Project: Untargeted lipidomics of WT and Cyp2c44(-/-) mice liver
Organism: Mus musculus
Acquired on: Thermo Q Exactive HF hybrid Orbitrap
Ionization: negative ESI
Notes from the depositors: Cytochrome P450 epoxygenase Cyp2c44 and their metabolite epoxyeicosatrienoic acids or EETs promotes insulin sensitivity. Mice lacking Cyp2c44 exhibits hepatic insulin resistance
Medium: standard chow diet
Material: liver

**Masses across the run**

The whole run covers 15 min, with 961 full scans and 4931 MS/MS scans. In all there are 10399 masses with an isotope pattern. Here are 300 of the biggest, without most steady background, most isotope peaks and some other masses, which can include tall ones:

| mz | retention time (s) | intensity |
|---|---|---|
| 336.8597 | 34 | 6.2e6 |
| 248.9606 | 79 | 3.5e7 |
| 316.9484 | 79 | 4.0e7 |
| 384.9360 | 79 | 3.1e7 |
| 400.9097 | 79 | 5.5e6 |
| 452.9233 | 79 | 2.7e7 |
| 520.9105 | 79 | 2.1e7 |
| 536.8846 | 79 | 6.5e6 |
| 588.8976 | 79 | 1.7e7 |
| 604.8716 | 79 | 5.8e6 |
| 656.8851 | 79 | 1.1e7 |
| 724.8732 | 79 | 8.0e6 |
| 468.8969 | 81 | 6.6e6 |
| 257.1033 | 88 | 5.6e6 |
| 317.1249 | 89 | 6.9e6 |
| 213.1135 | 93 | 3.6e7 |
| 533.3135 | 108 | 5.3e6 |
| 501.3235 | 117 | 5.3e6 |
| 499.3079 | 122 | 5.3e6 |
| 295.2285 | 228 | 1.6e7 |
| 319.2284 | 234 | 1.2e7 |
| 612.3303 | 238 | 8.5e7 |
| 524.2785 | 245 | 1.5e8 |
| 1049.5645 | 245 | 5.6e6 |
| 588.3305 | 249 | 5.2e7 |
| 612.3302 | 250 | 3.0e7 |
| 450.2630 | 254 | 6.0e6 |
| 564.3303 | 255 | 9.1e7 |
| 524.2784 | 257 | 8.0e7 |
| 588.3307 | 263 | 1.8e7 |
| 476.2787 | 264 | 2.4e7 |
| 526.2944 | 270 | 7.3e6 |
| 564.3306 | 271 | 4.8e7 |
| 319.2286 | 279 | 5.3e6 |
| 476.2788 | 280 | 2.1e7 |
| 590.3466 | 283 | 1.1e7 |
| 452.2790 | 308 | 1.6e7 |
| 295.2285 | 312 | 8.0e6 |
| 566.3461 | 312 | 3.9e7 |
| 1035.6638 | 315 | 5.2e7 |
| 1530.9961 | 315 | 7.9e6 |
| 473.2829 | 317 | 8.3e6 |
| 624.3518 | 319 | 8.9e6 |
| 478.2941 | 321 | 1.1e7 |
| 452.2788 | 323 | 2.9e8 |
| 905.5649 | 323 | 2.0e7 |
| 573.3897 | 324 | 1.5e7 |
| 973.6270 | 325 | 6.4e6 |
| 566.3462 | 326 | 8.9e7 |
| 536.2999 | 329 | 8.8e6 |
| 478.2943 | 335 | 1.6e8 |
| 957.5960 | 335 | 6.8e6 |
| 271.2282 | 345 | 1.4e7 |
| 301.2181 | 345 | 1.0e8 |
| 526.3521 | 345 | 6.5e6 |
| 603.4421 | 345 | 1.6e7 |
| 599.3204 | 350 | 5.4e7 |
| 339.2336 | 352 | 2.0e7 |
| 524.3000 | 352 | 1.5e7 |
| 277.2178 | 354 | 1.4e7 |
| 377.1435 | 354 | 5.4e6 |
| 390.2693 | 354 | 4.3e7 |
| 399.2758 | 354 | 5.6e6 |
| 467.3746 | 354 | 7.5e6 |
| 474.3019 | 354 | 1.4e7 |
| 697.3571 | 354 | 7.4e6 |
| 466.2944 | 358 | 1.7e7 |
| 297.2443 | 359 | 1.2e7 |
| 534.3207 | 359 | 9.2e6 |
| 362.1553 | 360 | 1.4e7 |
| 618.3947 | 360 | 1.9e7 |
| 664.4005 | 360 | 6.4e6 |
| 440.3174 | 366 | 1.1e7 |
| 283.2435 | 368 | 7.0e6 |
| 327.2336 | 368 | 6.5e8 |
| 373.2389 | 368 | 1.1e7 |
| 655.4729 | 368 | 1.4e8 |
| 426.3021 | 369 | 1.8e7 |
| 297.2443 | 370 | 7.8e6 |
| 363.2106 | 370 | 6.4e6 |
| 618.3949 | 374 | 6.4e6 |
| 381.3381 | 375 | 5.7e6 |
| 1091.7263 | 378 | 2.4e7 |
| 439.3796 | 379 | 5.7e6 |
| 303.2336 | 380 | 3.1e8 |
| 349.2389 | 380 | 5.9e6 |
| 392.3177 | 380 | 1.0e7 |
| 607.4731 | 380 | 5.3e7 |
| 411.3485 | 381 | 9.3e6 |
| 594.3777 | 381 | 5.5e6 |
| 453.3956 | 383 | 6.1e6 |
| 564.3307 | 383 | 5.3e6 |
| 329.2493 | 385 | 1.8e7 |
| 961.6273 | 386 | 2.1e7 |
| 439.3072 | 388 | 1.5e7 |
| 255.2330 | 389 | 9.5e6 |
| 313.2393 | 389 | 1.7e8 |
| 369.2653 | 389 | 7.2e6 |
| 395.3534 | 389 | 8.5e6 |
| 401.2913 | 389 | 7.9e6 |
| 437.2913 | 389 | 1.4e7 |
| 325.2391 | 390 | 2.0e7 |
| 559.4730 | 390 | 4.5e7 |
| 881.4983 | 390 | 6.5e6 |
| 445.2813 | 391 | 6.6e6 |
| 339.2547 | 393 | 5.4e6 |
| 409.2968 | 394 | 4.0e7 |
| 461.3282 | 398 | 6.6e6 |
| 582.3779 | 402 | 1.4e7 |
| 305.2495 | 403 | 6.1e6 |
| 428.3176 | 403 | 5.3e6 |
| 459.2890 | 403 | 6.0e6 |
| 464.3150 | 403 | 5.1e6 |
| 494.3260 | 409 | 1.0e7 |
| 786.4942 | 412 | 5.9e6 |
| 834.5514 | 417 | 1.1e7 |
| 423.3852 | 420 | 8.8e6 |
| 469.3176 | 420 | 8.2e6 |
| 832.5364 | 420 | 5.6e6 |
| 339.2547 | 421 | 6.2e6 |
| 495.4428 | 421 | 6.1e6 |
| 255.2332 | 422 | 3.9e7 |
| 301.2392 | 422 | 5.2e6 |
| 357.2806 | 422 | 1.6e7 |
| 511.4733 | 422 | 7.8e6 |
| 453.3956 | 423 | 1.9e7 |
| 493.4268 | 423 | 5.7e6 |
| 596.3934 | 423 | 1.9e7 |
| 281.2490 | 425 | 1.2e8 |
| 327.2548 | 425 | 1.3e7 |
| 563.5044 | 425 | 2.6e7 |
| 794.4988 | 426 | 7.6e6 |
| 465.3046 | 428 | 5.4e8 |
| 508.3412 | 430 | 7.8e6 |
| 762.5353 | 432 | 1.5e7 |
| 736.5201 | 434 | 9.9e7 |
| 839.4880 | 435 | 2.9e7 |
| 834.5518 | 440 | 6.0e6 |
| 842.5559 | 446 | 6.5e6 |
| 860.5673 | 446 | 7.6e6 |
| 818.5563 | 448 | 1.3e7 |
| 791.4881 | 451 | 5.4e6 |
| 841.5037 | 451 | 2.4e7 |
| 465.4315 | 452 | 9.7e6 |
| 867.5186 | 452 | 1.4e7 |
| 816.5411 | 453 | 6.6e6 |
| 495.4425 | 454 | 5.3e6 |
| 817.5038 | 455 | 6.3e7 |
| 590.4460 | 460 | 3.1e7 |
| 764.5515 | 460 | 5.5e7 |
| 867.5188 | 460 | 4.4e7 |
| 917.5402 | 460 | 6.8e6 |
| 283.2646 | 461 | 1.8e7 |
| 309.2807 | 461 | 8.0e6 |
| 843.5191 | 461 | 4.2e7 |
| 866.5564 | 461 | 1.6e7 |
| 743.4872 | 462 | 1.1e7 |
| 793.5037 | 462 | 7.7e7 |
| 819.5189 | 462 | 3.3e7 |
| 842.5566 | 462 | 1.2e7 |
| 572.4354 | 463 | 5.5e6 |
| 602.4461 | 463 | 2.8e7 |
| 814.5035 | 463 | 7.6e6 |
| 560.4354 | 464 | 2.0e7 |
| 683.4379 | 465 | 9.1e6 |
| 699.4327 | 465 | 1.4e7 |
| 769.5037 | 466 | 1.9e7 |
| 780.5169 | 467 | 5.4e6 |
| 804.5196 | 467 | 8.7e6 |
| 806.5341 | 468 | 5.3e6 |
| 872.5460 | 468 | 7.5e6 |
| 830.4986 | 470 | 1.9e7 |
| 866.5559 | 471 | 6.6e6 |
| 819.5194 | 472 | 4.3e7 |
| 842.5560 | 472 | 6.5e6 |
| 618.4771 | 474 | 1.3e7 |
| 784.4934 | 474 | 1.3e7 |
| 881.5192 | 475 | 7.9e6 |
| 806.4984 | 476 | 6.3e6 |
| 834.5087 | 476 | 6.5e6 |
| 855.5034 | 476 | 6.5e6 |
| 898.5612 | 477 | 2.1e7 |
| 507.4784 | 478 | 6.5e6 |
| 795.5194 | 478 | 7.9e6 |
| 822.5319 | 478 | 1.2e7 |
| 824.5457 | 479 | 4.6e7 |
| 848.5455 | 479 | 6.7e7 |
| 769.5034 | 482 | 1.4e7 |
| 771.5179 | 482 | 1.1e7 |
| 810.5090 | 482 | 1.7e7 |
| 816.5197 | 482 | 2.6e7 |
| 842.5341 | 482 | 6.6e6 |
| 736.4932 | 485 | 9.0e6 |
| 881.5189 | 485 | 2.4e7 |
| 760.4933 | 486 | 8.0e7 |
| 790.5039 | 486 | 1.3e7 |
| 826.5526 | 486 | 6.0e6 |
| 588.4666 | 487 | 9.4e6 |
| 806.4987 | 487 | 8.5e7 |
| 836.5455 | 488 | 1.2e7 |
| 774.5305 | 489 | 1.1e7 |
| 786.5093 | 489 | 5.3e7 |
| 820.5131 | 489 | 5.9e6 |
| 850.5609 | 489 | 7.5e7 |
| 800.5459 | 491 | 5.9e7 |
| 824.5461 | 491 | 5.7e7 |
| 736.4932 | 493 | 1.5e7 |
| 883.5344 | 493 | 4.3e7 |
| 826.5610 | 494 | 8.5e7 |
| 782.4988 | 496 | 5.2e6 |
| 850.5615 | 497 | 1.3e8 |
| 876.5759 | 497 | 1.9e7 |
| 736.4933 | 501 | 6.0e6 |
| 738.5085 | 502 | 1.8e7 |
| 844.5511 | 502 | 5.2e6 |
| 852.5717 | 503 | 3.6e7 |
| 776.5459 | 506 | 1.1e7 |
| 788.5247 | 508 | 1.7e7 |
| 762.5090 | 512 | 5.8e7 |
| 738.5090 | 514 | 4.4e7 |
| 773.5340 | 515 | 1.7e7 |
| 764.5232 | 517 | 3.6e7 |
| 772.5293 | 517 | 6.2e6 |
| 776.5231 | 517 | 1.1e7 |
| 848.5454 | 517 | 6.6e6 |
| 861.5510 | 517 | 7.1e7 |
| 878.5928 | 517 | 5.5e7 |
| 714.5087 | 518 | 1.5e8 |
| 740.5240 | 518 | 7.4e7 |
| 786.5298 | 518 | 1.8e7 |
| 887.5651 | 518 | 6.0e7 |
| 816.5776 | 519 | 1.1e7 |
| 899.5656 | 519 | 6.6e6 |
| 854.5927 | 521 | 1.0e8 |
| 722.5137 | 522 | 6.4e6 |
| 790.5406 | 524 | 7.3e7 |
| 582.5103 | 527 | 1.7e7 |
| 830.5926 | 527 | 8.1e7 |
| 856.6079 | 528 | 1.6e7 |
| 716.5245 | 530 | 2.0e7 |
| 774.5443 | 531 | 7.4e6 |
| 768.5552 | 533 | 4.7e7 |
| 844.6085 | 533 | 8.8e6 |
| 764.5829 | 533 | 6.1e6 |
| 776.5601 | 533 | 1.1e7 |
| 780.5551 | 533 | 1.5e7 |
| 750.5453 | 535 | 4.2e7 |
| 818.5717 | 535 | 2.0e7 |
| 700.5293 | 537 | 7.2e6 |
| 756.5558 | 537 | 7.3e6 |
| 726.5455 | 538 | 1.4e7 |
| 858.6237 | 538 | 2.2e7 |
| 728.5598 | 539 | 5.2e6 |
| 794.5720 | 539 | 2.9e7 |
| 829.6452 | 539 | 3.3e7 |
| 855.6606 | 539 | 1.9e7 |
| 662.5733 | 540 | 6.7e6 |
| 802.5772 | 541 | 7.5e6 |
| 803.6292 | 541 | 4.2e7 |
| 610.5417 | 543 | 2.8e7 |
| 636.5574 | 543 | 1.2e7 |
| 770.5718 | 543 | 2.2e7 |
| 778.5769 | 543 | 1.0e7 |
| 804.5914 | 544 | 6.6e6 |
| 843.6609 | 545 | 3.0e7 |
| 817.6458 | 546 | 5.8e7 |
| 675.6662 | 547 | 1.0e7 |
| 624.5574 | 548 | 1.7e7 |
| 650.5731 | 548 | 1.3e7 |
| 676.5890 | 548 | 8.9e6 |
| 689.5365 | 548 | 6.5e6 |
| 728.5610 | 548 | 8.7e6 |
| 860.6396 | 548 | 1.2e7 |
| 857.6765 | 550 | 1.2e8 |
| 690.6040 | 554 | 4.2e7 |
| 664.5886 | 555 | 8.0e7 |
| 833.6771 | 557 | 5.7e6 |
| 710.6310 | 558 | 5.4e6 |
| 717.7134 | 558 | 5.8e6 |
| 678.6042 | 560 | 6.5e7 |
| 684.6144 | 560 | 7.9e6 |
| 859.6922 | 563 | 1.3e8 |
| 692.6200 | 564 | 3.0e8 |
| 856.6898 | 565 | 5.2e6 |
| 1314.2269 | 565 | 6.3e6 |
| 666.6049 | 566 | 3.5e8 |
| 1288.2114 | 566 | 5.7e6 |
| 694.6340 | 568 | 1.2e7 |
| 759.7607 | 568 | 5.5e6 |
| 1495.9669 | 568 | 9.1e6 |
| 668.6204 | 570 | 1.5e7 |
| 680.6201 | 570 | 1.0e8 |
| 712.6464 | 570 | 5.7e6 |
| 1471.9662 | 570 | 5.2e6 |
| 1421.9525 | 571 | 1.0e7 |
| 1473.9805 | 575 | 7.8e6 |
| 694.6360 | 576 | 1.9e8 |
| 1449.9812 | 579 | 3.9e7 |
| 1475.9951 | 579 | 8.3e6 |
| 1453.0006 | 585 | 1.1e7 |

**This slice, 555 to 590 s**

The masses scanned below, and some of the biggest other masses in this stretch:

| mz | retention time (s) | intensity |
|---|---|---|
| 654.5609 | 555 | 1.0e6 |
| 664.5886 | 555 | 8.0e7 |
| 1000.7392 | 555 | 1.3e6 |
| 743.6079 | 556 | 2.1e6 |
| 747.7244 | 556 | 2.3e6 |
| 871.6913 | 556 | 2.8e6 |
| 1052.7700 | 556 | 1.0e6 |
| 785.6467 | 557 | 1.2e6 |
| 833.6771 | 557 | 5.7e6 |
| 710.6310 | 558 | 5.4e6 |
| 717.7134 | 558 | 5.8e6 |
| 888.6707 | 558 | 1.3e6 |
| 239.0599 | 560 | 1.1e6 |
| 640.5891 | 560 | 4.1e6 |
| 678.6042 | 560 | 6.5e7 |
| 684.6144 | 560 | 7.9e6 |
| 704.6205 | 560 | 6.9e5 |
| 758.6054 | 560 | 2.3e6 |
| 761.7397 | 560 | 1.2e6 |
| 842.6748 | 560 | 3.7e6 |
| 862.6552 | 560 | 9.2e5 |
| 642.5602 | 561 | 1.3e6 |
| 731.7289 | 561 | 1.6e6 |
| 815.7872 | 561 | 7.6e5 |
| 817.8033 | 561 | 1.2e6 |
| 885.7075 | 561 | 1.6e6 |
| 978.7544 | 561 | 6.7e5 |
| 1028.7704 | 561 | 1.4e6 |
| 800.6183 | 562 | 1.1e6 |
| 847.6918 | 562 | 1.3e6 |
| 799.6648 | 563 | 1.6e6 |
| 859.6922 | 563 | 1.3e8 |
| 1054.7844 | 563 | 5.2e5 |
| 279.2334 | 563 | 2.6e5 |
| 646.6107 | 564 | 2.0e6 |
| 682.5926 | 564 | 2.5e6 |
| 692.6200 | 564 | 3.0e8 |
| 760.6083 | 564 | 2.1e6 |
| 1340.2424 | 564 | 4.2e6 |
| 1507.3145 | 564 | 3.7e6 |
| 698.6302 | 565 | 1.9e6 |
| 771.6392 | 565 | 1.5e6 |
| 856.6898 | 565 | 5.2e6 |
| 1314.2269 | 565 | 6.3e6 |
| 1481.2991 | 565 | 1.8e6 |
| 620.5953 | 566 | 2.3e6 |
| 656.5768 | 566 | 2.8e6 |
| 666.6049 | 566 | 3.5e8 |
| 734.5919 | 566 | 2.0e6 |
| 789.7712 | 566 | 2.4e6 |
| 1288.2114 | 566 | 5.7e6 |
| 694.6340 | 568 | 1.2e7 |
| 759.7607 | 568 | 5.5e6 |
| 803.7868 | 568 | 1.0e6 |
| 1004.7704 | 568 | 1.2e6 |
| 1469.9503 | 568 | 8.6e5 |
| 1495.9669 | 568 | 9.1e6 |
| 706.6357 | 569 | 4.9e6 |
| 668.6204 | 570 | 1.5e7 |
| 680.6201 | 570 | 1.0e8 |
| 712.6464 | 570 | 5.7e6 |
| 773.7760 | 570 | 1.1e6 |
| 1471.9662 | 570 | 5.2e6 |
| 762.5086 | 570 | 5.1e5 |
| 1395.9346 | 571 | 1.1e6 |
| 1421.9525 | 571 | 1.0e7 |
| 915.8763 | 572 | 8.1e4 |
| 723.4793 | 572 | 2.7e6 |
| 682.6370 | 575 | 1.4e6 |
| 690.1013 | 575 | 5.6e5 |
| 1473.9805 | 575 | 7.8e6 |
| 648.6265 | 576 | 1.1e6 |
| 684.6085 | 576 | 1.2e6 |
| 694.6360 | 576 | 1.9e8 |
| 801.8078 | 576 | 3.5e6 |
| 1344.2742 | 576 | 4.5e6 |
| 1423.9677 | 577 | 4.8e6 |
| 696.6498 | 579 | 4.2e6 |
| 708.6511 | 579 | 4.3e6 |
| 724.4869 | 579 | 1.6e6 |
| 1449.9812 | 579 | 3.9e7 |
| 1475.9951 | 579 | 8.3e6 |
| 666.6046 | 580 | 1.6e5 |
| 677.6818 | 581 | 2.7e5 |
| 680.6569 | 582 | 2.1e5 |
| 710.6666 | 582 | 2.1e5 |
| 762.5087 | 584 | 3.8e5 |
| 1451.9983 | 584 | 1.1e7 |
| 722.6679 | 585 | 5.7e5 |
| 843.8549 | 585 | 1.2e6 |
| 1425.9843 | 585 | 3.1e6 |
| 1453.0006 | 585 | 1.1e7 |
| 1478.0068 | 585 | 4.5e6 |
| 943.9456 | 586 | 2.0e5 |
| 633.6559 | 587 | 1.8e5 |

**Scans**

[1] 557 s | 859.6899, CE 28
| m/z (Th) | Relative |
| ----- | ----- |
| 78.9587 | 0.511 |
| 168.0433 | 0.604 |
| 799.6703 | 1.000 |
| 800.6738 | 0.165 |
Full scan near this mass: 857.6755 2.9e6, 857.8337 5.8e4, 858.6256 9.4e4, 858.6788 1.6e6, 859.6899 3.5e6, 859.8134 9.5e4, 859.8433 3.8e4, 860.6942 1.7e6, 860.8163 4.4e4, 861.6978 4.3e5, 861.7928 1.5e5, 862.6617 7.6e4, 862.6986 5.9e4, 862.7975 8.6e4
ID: Lipid: SM 42:1;O2 (C47H95N2O6P, [M+HCOO]-). Only the total of carbons and double bonds is known.
Fragment ions:
799.6703 = C46H92N2O6P- (loss of C2H4O2)
168.0433 = C4H11NO4P-
78.9587 = O3P-

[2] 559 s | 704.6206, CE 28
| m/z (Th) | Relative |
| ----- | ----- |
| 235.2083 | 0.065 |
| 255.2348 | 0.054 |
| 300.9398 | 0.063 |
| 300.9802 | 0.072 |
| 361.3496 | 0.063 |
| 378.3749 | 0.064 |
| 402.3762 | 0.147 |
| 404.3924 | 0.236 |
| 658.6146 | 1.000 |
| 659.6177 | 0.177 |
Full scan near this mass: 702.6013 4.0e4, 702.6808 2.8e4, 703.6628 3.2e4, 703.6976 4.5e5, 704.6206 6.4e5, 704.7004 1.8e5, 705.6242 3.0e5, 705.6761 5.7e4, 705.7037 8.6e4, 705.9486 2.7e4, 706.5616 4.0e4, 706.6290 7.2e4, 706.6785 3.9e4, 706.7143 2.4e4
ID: Best ion formula, uncertain: C44H82NO5-. A better scan would help confirm this. Confidence 0.85.
Fragment ions:
658.6146 = C43H80NO3- (loss of CH2O2)
402.3762 = C27H48NO-
378.3749 = C25H48NO-
361.3496 = C25H45O-

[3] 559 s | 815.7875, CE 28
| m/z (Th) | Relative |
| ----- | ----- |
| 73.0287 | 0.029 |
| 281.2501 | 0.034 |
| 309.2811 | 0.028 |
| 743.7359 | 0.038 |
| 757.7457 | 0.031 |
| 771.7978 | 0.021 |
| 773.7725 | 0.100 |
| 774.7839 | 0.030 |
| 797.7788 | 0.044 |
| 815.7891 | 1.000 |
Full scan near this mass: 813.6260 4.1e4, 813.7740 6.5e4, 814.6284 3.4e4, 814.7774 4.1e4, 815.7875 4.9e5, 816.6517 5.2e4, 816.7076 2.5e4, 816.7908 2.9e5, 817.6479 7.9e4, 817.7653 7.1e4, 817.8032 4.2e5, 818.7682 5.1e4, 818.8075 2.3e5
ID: Best ion formula, uncertain: C54H103O4-. A better scan would help confirm this.

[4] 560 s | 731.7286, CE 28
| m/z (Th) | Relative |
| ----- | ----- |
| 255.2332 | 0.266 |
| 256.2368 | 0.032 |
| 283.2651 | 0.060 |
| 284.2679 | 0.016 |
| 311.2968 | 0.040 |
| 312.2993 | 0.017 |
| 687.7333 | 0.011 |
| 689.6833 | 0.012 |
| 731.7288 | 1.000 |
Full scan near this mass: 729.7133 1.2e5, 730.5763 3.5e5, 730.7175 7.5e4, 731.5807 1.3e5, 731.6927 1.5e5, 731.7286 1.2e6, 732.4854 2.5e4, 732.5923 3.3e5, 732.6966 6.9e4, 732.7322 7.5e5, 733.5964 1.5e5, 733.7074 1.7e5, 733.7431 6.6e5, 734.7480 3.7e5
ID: Candidate ion formulas, none certain: C49H95O3- 0.88. If right, neutral C49H96O3, [M-H]-. Assuming C49H95O3-: fragment formulas: 689.6833 C46H89O3-, 311.2968 C20H39O2-, 283.2651 C18H35O2-, 255.2332 C16H31O2-. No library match.

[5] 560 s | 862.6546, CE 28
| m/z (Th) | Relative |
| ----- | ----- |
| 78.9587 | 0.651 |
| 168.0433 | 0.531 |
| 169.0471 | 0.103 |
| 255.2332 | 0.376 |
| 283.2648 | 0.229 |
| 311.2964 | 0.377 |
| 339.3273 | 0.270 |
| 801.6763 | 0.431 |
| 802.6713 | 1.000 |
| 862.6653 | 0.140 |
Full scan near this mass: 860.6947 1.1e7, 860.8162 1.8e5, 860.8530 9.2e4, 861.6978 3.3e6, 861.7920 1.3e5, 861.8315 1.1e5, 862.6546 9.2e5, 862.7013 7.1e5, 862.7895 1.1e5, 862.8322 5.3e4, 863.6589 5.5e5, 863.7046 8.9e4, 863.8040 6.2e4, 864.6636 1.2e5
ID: Tentatively the lipid PC 38:0 (C46H92NO8P, [M+HCOO]-). Confidence 0.66.
Fragment ions:
862.6653 = C47H93NO10P- precursor
339.3273 = C22H43O2-
311.2964 = C20H39O2-
283.2648 = C18H35O2-
255.2332 = C16H31O2-
168.0433 = C4H11NO4P-
78.9587 = O3P-

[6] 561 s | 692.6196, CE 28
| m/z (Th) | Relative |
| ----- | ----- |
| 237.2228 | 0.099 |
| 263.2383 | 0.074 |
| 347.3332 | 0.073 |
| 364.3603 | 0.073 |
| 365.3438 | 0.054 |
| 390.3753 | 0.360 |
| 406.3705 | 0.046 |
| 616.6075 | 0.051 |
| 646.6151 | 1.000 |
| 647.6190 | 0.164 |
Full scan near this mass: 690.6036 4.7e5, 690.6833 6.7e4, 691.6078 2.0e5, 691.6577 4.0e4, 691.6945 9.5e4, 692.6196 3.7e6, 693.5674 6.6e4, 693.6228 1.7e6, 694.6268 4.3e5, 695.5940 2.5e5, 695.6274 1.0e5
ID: The ion is C43H82NO5-. Confidence 1.00. Likely class: Sphingolipids.
Fragment ions:
646.6151 = C42H80NO3- (loss of CH2O2)
406.3705 = C26H48NO2-
390.3753 = C26H48NO-
365.3438 = C24H45O2-
364.3603 = C24H46NO-
347.3332 = C24H43O-
263.2383 = C18H31O-
237.2228 = C16H29O-

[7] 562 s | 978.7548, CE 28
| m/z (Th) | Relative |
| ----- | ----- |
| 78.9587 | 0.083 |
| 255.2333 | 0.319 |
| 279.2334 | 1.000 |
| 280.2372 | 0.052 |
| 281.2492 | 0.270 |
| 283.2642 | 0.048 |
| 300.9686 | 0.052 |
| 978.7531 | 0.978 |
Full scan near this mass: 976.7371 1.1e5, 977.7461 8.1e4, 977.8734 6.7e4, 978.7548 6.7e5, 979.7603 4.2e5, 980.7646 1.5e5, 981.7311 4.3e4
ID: Likely formula C57H106NO9P ([M-H]-, ion C57H105NO9P-). Confidence 0.97. Likely class: Glycerophospholipids.
Fragment ions:
978.7531 = C57H105NO9P- precursor
283.2642 = C18H35O2-
281.2492 = C18H33O2-
279.2334 = C18H31O2-
255.2333 = C16H31O2-
78.9587 = O3P-
Structure candidates for C57H106NO9P [M-H]-, most likely first:
CCCCCC=CCC=CCCCCCCCC(=O)OC(COC(=O)CCCCCCCCCCCCCCC)COP(=O)(O)OCCNC(=O)CCCCCCCCCC=CCCCCCC: 0.19
something else: 0.81

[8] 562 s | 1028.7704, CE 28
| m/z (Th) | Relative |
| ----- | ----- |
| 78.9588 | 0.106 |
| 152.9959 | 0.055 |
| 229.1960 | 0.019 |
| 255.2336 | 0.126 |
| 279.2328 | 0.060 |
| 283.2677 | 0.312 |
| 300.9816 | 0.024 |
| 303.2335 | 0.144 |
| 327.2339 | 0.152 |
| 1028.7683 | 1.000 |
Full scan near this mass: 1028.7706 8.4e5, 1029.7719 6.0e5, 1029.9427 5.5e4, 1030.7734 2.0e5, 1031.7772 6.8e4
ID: Best ion formula, uncertain: C61H107NO9P-. Confidence 0.66. Likely class: Glycerophospholipids.
Fragment ions:
1028.7683 = C61H107NO9P- precursor
327.2339 = C22H31O2-
303.2335 = C20H31O2-
279.2328 = C18H31O2-
255.2336 = C16H31O2-
229.1960 = C17H25-
152.9959 = C3H6O5P-
78.9588 = O3P-

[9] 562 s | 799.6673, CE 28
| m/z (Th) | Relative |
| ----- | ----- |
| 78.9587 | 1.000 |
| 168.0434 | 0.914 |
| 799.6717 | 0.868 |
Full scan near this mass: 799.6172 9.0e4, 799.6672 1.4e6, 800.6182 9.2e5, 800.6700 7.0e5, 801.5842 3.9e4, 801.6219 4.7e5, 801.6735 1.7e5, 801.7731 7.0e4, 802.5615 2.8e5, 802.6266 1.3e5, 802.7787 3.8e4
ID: Best ion formula, uncertain: C46H92N2O6P-. Another ion of the same compound would help confirm this. Confidence 0.85.
Fragment ions:
799.6717 = C46H92N2O6P- precursor
168.0434 = C4H11NO4P-
78.9587 = O3P-

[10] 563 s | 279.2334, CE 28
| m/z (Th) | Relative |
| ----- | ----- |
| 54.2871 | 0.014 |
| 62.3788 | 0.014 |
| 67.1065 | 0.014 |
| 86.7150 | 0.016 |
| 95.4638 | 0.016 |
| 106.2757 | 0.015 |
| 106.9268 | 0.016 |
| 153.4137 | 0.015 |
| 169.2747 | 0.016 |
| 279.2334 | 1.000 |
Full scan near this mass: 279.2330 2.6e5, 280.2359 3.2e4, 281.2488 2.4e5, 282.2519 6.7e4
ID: Best ion formula, uncertain: C18H31O2-. A better scan would help confirm this.

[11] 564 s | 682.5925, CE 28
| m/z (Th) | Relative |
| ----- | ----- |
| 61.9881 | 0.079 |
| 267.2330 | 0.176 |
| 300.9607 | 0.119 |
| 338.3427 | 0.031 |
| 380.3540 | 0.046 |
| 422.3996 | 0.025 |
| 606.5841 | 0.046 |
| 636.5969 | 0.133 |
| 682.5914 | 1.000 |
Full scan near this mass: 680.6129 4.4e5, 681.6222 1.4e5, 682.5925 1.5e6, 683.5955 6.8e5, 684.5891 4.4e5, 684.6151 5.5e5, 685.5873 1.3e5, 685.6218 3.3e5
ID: Elutes with scan 6, and together they fit one molecule, C42H81NO3, as [M+HCOO]- there and [M+Cl]- here. Without that clue: Likely inorganic or metal-containing ion. Confidence 0.80.

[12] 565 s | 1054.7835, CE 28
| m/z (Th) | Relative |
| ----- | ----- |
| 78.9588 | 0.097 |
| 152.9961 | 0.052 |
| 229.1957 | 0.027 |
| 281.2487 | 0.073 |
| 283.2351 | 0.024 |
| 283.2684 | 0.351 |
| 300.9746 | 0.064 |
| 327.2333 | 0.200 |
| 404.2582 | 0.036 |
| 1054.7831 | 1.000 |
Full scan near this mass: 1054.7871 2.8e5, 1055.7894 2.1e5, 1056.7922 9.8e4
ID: The ion is C63H109NO9P-. Confidence 0.91. Likely class: Glycerophospholipids.
Fragment ions:
1054.7831 = C63H109NO9P- precursor
404.2582 = C20H39NO5P-
327.2333 = C22H31O2-
281.2487 = C18H33O2-
229.1957 = C17H25-
152.9961 = C3H6O5P-
78.9588 = O3P-

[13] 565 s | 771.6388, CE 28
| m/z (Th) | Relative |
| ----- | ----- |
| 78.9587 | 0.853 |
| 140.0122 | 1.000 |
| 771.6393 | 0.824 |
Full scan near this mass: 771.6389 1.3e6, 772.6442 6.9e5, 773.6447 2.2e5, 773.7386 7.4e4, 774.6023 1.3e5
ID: Likely formula C44H89N2O6P ([M-H]-, ion C44H88N2O6P-). Confidence 0.84. Likely class: Organic phosphoric acids and derivatives.
Fragment ions:
771.6393 = C44H88N2O6P- precursor
140.0122 = C2H7NO4P-
78.9587 = O3P-

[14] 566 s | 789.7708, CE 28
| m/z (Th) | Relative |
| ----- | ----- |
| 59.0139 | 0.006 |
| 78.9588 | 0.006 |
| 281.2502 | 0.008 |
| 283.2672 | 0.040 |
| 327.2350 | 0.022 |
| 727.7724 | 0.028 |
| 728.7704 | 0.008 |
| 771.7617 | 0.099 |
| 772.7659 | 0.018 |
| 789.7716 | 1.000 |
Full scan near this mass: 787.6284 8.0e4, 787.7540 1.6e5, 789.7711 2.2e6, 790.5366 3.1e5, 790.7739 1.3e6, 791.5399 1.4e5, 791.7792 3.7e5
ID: Likely formula C52H102O4 ([M-H]-, ion C52H101O4-). Confidence 0.83. Likely class: Fatty Acyls.
Fragment ions:
789.7716 = C52H101O4- precursor
771.7617 = C52H99O3- (loss of H2O)
727.7724 = C51H99O- (loss of CH2O3)
281.2502 = C18H33O2-
59.0139 = C2H3O2-
Structure candidates for C52H102O4 [M-H]-, most likely first:
dopentacontanedioic acid, O=C(O)CCCCCCCCCCCCCCCCCCCCCCCCCCCCCCCCCCCCCCCCCCCCCCCCCCC(=O)O: 0.13
2,2-bis(20-methylhenicosyl)octanedioic acid, CC(C)CCCCCCCCCCCCCCCCCCCC(CCCCCCCCCCCCCCCCCCCC(C)C)(CCCCCC(=O)O)C(=O)O: 0.06
something else: 0.81

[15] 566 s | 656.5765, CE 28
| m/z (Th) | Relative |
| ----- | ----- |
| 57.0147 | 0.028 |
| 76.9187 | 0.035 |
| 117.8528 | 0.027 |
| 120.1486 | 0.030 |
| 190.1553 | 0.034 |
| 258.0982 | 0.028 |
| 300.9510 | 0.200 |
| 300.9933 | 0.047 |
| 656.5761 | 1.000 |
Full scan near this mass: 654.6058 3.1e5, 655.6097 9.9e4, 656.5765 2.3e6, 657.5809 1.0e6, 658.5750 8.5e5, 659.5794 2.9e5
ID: The ion is C40H79ClNO3-. Another ion of the same compound would help confirm this.

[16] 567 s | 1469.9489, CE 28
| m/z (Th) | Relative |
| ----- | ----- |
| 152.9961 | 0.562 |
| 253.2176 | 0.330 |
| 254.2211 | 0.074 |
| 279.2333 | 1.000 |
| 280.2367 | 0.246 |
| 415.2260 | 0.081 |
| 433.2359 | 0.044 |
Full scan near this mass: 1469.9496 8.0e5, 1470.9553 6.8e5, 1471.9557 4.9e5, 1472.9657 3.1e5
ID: Tentatively the lipid CL 74:11 (C83H140O17P2, [M-H]-). Confidence 0.56.
Fragment ions:
433.2359 = C21H38O7P-
415.2260 = C21H36O6P-
279.2333 = C18H31O2-
253.2176 = C16H29O2-
152.9961 = C3H6O5P-

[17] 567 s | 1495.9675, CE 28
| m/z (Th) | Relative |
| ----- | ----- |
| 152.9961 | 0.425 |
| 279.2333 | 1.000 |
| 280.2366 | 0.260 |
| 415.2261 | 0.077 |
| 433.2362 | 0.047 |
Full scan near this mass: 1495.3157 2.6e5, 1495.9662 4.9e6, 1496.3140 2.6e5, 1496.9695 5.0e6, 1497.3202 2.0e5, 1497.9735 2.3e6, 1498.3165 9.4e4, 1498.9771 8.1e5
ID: Likely formula C85H142O17P2 ([M-H]-, ion C85H141O17P2-). Confidence 0.74. Likely class: Glycerophospholipids.
Fragment ions:
433.2362 = C21H38O7P-
415.2261 = C21H36O6P-
279.2333 = C18H31O2-
152.9961 = C3H6O5P-

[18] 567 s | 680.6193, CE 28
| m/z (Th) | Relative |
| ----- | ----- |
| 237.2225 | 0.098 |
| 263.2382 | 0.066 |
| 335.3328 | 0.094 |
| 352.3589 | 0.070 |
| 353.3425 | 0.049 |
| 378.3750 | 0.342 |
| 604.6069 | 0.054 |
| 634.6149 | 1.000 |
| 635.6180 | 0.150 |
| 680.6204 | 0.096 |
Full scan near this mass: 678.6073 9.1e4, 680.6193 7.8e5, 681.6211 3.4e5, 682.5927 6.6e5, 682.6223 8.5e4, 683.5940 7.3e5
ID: The ion is C42H82NO5-. Confidence 1.00. Likely class: Sphingolipids.
Fragment ions:
680.6204 = C42H82NO5- precursor
634.6149 = C41H80NO3- (loss of CH2O2)
604.6069 = C40H78NO2- (loss of C2H4O3)
378.3750 = C25H48NO-
353.3425 = C23H45O2-
352.3589 = C23H46NO-
335.3328 = C23H43O-
263.2382 = C18H31O-
237.2225 = C16H29O-

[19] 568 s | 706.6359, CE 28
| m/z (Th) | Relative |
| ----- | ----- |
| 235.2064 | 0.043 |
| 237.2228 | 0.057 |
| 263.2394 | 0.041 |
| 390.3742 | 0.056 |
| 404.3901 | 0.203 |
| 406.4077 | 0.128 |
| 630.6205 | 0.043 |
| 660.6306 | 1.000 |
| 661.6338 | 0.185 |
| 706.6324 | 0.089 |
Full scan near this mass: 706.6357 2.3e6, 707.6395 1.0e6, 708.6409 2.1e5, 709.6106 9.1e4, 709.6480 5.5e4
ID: The ion is C44H84NO5-. Confidence 1.00. Likely class: Sphingolipids.
Fragment ions:
706.6324 = C44H84NO5- precursor
660.6306 = C43H82NO3- (loss of CH2O2)
630.6205 = C42H80NO2- (loss of C2H4O3)
406.4077 = C27H52NO-
404.3901 = C27H50NO-
390.3742 = C26H48NO-
263.2394 = C18H31O-
237.2228 = C16H29O-
235.2064 = C16H27O-

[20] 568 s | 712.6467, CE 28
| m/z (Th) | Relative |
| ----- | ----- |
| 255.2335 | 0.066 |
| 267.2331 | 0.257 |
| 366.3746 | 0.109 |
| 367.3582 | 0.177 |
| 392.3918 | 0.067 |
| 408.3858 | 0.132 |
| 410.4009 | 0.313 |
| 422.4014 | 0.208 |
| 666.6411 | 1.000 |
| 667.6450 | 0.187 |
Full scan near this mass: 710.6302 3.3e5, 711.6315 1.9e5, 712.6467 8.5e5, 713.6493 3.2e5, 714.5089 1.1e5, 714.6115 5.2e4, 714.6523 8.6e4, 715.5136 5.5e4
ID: The ion is C43H86NO6-. Confidence 1.00. Likely class: Sphingolipids.
Fragment ions:
666.6411 = C42H84NO4- (loss of CH2O2)
422.4014 = C27H52NO2-
410.4009 = C26H52NO2-
408.3858 = C26H50NO2-
392.3918 = C26H50NO-
367.3582 = C24H47O2-
366.3746 = C24H48NO-
267.2331 = C17H31O2-
255.2335 = C16H31O2-

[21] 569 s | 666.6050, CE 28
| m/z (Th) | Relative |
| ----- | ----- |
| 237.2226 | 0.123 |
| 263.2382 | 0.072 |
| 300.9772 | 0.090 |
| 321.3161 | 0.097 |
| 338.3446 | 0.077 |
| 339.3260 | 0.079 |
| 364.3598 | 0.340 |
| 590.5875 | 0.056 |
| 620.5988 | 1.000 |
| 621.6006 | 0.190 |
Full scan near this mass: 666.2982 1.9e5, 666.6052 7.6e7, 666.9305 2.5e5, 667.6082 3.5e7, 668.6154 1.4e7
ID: Appears at about the same time as scan 15, and together they fit one molecule, C40H79NO3, as [M+Cl]- there and [M+HCOO]- here. The ion is then C41H80NO5-.
Fragment ions:
620.5988 = C40H78NO3- (loss of CH2O2)
590.5875 = C39H76NO2- (loss of C2H4O3)
364.3598 = C24H46NO-
338.3446 = C22H44NO-
321.3161 = C22H41O-
263.2382 = C18H31O-
237.2226 = C16H29O-

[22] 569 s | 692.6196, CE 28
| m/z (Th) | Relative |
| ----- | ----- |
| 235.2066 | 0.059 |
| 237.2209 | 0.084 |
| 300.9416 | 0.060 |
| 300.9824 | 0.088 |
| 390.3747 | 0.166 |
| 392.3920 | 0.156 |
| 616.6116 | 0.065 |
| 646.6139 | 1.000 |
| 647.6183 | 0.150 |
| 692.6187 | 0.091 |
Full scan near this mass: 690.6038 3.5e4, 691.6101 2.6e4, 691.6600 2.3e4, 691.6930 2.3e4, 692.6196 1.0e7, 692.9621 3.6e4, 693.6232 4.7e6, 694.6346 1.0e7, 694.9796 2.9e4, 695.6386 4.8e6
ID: The ion is C43H82NO5-. Confidence 1.00.
Fragment ions:
692.6187 = C43H82NO5- precursor
646.6139 = C42H80NO3- (loss of CH2O2)
390.3747 = C26H48NO-
235.2066 = C16H27O-

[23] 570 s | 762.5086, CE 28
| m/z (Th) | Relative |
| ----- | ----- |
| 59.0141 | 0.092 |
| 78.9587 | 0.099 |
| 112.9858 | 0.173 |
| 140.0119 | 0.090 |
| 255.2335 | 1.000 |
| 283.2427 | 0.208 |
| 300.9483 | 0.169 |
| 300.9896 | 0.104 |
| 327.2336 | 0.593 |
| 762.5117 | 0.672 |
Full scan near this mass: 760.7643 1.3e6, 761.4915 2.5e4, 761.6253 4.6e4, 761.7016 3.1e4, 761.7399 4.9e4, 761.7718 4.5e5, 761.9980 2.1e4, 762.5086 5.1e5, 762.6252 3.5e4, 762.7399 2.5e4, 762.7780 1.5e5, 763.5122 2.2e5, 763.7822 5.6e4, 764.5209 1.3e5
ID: Fragments are those of a phosphatidylethanolamine. Mass fits PE 16:0_22:6, C43H74NO8P, as [M-H]-.
Fragment ions:
762.5117 = C43H73NO8P- precursor
327.2336 = C22H31O2-
283.2427 = C21H31-
255.2335 = C16H31O2-
140.0119 = C2H7NO4P-
78.9587 = O3P-
59.0141 = C2H3O2-

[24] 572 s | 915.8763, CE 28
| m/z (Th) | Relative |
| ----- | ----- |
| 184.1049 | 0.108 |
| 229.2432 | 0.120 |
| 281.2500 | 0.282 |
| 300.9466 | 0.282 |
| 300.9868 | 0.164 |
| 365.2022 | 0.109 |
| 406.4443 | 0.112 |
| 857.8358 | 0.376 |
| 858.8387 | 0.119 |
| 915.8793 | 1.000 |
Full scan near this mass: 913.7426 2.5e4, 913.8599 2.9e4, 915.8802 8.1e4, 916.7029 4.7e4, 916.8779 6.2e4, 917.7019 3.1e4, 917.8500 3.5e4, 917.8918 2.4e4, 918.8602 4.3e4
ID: Best ion formula, uncertain: C60H115O5-.

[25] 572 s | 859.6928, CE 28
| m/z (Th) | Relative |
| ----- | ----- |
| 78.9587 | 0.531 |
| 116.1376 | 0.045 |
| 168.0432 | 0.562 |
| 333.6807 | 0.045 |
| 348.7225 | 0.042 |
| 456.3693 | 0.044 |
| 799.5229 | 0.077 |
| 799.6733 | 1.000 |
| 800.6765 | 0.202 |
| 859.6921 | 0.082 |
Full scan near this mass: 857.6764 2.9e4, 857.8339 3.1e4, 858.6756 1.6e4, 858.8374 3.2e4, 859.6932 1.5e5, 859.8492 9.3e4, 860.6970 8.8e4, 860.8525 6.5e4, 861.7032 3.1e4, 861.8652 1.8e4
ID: Fragments are those of a sphingomyelin. Mass fits SM 42:1;O2, C47H95N2O6P, as [M+HCOO]-. Sum composition; the individual chains are not resolved.
Fragment ions:
859.6921 = C48H96N2O8P- precursor
799.6733 = C46H92N2O6P- (loss of C2H4O2)
456.3693 = C26H50NO5-
168.0432 = C4H11NO4P-
78.9587 = O3P-

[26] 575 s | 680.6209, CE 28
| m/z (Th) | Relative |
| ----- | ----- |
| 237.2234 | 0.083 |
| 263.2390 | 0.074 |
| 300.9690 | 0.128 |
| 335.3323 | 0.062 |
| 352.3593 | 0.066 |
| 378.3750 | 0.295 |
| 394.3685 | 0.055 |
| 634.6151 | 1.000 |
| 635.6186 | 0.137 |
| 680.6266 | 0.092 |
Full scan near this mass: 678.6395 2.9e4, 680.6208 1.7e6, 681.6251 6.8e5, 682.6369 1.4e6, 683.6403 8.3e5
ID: The ion is C42H82NO5-. Confidence 1.00. Likely class: Sphingolipids.
Fragment ions:
680.6266 = C42H82NO5- precursor
634.6151 = C41H80NO3- (loss of CH2O2)
394.3685 = C25H48NO2-
378.3750 = C25H48NO-
352.3593 = C23H46NO-
335.3323 = C23H43O-
263.2390 = C18H31O-
237.2234 = C16H29O-

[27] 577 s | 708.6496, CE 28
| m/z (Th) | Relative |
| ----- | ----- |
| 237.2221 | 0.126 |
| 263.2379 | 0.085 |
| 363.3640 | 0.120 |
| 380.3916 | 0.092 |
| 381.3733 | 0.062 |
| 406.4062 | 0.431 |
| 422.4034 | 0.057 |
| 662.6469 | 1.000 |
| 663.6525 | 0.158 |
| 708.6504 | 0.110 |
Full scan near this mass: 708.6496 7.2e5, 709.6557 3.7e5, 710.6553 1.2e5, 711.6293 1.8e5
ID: The ion is C44H86NO5-. Confidence 1.00. Likely class: Sphingolipids.
Fragment ions:
708.6504 = C44H86NO5- precursor
662.6469 = C43H84NO3- (loss of CH2O2)
406.4062 = C27H52NO-
381.3733 = C25H49O2-
380.3916 = C25H50NO-
363.3640 = C25H47O-
263.2379 = C18H31O-
237.2221 = C16H29O-

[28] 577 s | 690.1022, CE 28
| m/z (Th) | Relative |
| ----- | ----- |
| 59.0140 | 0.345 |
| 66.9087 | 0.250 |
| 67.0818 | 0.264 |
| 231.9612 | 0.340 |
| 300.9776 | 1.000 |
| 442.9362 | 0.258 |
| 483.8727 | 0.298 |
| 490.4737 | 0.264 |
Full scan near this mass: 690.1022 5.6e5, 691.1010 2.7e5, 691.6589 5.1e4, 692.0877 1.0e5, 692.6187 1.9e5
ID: Likely inorganic or metal-containing ion. Confidence 0.65.

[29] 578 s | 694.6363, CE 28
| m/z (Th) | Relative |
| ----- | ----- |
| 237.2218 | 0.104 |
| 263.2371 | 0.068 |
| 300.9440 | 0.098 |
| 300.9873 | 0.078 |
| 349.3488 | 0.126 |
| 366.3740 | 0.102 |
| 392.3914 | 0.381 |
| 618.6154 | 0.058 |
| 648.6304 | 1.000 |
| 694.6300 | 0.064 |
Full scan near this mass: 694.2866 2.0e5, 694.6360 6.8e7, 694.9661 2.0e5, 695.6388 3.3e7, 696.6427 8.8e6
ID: The ion is C43H84NO5-. Confidence 1.00. Likely class: Sphingolipids.
Fragment ions:
694.6300 = C43H84NO5- precursor
648.6304 = C42H82NO3- (loss of CH2O2)
392.3914 = C26H50NO-
366.3740 = C24H48NO-
349.3488 = C24H45O-
237.2218 = C16H29O-

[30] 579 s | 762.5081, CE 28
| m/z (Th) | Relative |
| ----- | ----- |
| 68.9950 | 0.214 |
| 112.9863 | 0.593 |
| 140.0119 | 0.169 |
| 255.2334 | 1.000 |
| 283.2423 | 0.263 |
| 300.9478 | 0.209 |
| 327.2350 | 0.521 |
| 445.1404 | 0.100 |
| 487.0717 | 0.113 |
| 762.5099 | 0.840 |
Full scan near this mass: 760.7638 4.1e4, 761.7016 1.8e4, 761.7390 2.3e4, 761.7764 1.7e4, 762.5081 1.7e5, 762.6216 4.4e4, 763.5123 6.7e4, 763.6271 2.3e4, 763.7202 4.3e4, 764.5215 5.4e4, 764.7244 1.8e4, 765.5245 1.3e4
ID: Fragments are those of a phosphatidylethanolamine. Mass fits PE 16:0_22:6, C43H74NO8P, as [M-H]-. Double-bond positions are not determined.
Fragment ions:
762.5099 = C43H73NO8P- precursor
255.2334 = C16H31O2-
140.0119 = C2H7NO4P-

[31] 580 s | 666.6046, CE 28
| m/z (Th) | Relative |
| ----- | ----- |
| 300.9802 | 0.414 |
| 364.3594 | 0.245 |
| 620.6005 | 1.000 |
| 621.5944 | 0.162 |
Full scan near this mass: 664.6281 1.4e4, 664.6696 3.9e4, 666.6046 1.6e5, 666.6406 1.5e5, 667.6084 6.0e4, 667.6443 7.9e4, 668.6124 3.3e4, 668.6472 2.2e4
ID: The ion is C41H80NO5-. Confidence 0.98. Likely class: Sphingolipids.
Fragment ions:
620.6005 = C40H78NO3- (loss of CH2O2)
364.3594 = C24H46NO-

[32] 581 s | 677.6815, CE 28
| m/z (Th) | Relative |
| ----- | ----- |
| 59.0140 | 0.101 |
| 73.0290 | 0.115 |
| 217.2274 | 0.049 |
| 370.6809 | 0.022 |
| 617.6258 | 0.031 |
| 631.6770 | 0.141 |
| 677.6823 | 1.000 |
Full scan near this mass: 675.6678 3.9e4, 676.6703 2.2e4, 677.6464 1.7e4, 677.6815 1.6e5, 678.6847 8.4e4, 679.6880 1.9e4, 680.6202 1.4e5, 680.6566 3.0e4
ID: Best ion formula, uncertain: C45H89O3-. Confidence 0.58.
Fragment ions:
677.6823 = C45H89O3- precursor
631.6770 = C44H87O- (loss of CH2O2)
617.6258 = C42H81O2- (loss of C3H8O)
73.0290 = C3H5O2-
59.0140 = C2H3O2-

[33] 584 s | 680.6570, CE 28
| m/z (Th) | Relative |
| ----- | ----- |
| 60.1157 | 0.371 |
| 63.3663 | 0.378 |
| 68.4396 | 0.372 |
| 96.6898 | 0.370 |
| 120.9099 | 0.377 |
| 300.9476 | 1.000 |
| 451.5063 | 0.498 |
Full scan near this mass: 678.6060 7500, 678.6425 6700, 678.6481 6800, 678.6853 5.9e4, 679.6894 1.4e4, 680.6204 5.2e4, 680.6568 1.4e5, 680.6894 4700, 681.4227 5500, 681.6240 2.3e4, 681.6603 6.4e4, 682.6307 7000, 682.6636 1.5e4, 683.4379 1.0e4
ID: Best ion formula, uncertain: C43H86NO4-. Some main peaks are unassigned, so the spectrum may be mixed.

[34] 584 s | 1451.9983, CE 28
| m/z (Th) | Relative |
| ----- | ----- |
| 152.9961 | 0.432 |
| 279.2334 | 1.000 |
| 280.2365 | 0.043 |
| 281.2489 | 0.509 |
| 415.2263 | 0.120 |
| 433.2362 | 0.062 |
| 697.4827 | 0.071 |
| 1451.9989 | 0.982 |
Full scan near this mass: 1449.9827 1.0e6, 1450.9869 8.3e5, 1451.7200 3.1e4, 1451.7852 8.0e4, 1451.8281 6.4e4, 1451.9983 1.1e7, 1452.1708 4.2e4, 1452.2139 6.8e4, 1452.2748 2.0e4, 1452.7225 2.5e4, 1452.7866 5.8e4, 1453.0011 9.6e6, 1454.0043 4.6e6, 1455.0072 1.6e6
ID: Best ion formula, uncertain: C81H145O17P2-. Confidence 0.66.
Fragment ions:
1451.9989 = C81H145O17P2- precursor
433.2362 = C21H38O7P-
415.2263 = C21H36O6P-
281.2489 = C18H33O2-
279.2334 = C18H31O2-
152.9961 = C3H6O5P-

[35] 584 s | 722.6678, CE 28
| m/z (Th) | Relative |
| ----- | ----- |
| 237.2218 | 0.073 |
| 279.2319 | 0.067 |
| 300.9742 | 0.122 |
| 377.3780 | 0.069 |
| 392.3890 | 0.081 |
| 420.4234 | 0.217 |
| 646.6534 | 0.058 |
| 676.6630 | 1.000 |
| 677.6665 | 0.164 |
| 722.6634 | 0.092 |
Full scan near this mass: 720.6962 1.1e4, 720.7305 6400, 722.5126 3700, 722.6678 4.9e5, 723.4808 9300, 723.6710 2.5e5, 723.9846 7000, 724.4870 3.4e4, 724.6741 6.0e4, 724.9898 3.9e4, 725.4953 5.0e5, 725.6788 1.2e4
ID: The ion is C45H88NO5-. Confidence 1.00. Likely class: Sphingolipids.
Fragment ions:
722.6634 = C45H88NO5- precursor
676.6630 = C44H86NO3- (loss of CH2O2)
646.6534 = C43H84NO2- (loss of C2H4O3)
420.4234 = C28H54NO-
392.3890 = C26H50NO-
377.3780 = C26H49O-
237.2218 = C16H29O-

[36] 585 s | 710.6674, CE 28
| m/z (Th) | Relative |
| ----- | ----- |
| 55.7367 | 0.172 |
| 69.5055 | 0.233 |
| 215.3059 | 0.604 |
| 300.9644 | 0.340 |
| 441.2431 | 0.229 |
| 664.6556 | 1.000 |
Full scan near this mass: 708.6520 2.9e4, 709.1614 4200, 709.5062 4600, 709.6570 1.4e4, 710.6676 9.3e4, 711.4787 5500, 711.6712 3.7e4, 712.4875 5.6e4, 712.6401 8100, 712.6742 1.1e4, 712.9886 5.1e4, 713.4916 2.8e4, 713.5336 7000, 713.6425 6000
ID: Best ion formula, uncertain: C44H88NO5-. Some main peaks are unassigned, so the spectrum may be mixed.

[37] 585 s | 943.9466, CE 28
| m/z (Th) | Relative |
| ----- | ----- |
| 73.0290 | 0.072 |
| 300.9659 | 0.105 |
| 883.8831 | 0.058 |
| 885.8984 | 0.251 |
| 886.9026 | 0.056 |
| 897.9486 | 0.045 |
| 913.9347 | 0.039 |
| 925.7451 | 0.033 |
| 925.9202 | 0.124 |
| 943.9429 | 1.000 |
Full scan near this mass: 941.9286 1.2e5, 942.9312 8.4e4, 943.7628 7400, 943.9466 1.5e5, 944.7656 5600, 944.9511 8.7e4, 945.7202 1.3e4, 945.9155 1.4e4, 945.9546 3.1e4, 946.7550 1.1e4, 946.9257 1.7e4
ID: Mass differences fit CH2O to 913.9347. Fragments with one fitting formula: 73.0290 C3H5O2-. No confident formula. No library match.

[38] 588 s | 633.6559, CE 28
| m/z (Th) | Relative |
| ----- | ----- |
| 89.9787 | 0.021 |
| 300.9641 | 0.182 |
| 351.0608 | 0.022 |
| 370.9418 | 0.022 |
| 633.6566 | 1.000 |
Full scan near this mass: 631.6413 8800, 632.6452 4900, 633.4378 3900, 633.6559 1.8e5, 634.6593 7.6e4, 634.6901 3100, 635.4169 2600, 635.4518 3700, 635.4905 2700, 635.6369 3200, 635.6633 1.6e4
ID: Likely inorganic or metal-containing ion. Confidence 0.65.

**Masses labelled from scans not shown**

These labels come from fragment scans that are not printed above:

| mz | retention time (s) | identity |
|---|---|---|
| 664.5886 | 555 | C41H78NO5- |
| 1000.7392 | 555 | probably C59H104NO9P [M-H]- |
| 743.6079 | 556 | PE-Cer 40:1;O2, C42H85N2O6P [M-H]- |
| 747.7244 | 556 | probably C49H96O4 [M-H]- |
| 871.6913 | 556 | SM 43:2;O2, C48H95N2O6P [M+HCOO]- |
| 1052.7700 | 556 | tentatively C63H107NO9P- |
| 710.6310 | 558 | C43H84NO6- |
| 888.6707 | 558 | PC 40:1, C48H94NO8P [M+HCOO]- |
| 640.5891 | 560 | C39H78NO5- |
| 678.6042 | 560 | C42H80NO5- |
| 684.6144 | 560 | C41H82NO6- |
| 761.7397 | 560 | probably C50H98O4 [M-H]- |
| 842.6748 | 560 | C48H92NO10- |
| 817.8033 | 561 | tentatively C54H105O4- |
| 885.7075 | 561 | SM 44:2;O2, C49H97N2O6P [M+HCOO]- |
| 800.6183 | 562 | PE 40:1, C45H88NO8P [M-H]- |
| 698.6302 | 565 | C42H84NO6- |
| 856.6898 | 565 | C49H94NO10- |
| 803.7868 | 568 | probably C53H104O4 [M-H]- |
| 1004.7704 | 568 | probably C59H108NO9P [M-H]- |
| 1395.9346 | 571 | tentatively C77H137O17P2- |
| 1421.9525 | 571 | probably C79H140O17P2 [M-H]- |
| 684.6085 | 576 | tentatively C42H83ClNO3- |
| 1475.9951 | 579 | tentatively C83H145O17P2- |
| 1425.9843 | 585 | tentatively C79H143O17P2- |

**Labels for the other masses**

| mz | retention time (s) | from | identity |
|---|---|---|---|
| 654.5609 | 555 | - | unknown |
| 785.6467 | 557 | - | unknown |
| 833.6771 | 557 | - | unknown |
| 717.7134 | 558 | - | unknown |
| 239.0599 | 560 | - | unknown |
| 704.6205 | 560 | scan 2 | tentatively C44H82NO5- |
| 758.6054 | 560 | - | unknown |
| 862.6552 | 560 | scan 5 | tentatively PC 38:0, C46H92NO8P [M+HCOO]- |
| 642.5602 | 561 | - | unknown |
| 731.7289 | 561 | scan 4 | unknown |
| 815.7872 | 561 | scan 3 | tentatively C54H103O4- |
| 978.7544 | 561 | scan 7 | probably C57H106NO9P [M-H]- |
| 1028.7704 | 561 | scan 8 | tentatively C61H107NO9P- |
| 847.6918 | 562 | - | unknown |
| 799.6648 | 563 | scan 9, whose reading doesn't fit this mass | unknown |
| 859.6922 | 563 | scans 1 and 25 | SM 42:1;O2, C47H95N2O6P [M+HCOO]- |
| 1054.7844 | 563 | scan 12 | C63H109NO9P- |
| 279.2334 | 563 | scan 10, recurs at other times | tentatively C18H31O2- (perhaps background, or a peak's tail) |
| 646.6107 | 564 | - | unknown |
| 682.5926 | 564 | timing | probably [M+Cl]- of the molecule that gives 692.6200 (C42H81NO3) |
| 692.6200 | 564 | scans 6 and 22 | C43H82NO5-, which with 682.5926 and 760.6083 fits [M+HCOO]- of C42H81NO3 |
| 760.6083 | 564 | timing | probably [M+HCOO+HCOONa]- of the molecule that gives 692.6200 (C42H81NO3) |
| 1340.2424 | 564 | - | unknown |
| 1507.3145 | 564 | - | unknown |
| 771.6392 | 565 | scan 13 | probably C44H89N2O6P [M-H]- |
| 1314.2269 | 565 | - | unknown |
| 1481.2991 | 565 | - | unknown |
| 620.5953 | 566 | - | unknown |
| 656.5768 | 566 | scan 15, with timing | probably [M+Cl]- of the molecule that gives 666.6049 (C40H79NO3) |
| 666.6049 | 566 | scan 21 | C41H80NO5-, which with 656.5768 and 734.5919 fits [M+HCOO]- of C40H79NO3 |
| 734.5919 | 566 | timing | probably [M+HCOO+HCOONa]- of the molecule that gives 666.6049 (C40H79NO3) |
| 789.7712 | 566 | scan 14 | probably C52H102O4 [M-H]- |
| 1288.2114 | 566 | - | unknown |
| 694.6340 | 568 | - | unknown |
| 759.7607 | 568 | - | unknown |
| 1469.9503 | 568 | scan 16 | tentatively CL 74:11, C83H140O17P2 [M-H]- |
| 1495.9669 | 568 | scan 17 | probably C85H142O17P2 [M-H]- |
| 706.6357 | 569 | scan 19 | C44H84NO5- |
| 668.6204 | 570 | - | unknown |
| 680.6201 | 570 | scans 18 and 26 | C42H82NO5- |
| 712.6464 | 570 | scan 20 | C43H86NO6- |
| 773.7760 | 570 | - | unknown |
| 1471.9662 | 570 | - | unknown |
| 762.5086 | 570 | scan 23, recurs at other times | PE 16:0_22:6, C43H74NO8P [M-H]- (perhaps background, or a peak's tail) |
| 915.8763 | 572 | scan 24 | tentatively C60H115O5- |
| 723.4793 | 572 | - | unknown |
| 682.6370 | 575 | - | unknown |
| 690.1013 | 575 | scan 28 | probably an inorganic or metal-containing ion |
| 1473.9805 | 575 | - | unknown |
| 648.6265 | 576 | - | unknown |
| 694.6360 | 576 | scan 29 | C43H84NO5- |
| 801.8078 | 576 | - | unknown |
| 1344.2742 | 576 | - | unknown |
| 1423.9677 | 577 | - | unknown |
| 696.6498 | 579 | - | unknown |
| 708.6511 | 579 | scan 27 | C44H86NO5- |
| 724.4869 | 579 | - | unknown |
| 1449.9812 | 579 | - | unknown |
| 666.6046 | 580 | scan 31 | C41H80NO5- |
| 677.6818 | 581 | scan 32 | tentatively C45H89O3- |
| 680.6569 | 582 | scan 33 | tentatively C43H86NO4- (the spectrum may be mixed) |
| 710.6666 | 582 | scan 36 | tentatively C44H88NO5- (the spectrum may be mixed) |
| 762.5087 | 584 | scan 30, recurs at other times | PE 16:0_22:6, C43H74NO8P [M-H]- (perhaps background, or a peak's tail) |
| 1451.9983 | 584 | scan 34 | tentatively C81H145O17P2- |
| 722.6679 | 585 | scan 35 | C45H88NO5- |
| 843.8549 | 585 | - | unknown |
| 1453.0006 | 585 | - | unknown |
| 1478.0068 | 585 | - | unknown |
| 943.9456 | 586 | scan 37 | unknown |
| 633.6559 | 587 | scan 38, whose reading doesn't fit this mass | unknown |

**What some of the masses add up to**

- At 564 s, 3 masses probably come from one molecule, C42H81NO3: 692.6200 [M+HCOO]-, 682.5926 [M+Cl]- and 760.6083 [M+HCOO+HCOONa]-.
- At 566 s, 3 masses probably come from one molecule, C40H79NO3: 666.6049 [M+HCOO]-, 656.5768 [M+Cl]- and 734.5919 [M+HCOO+HCOONa]-.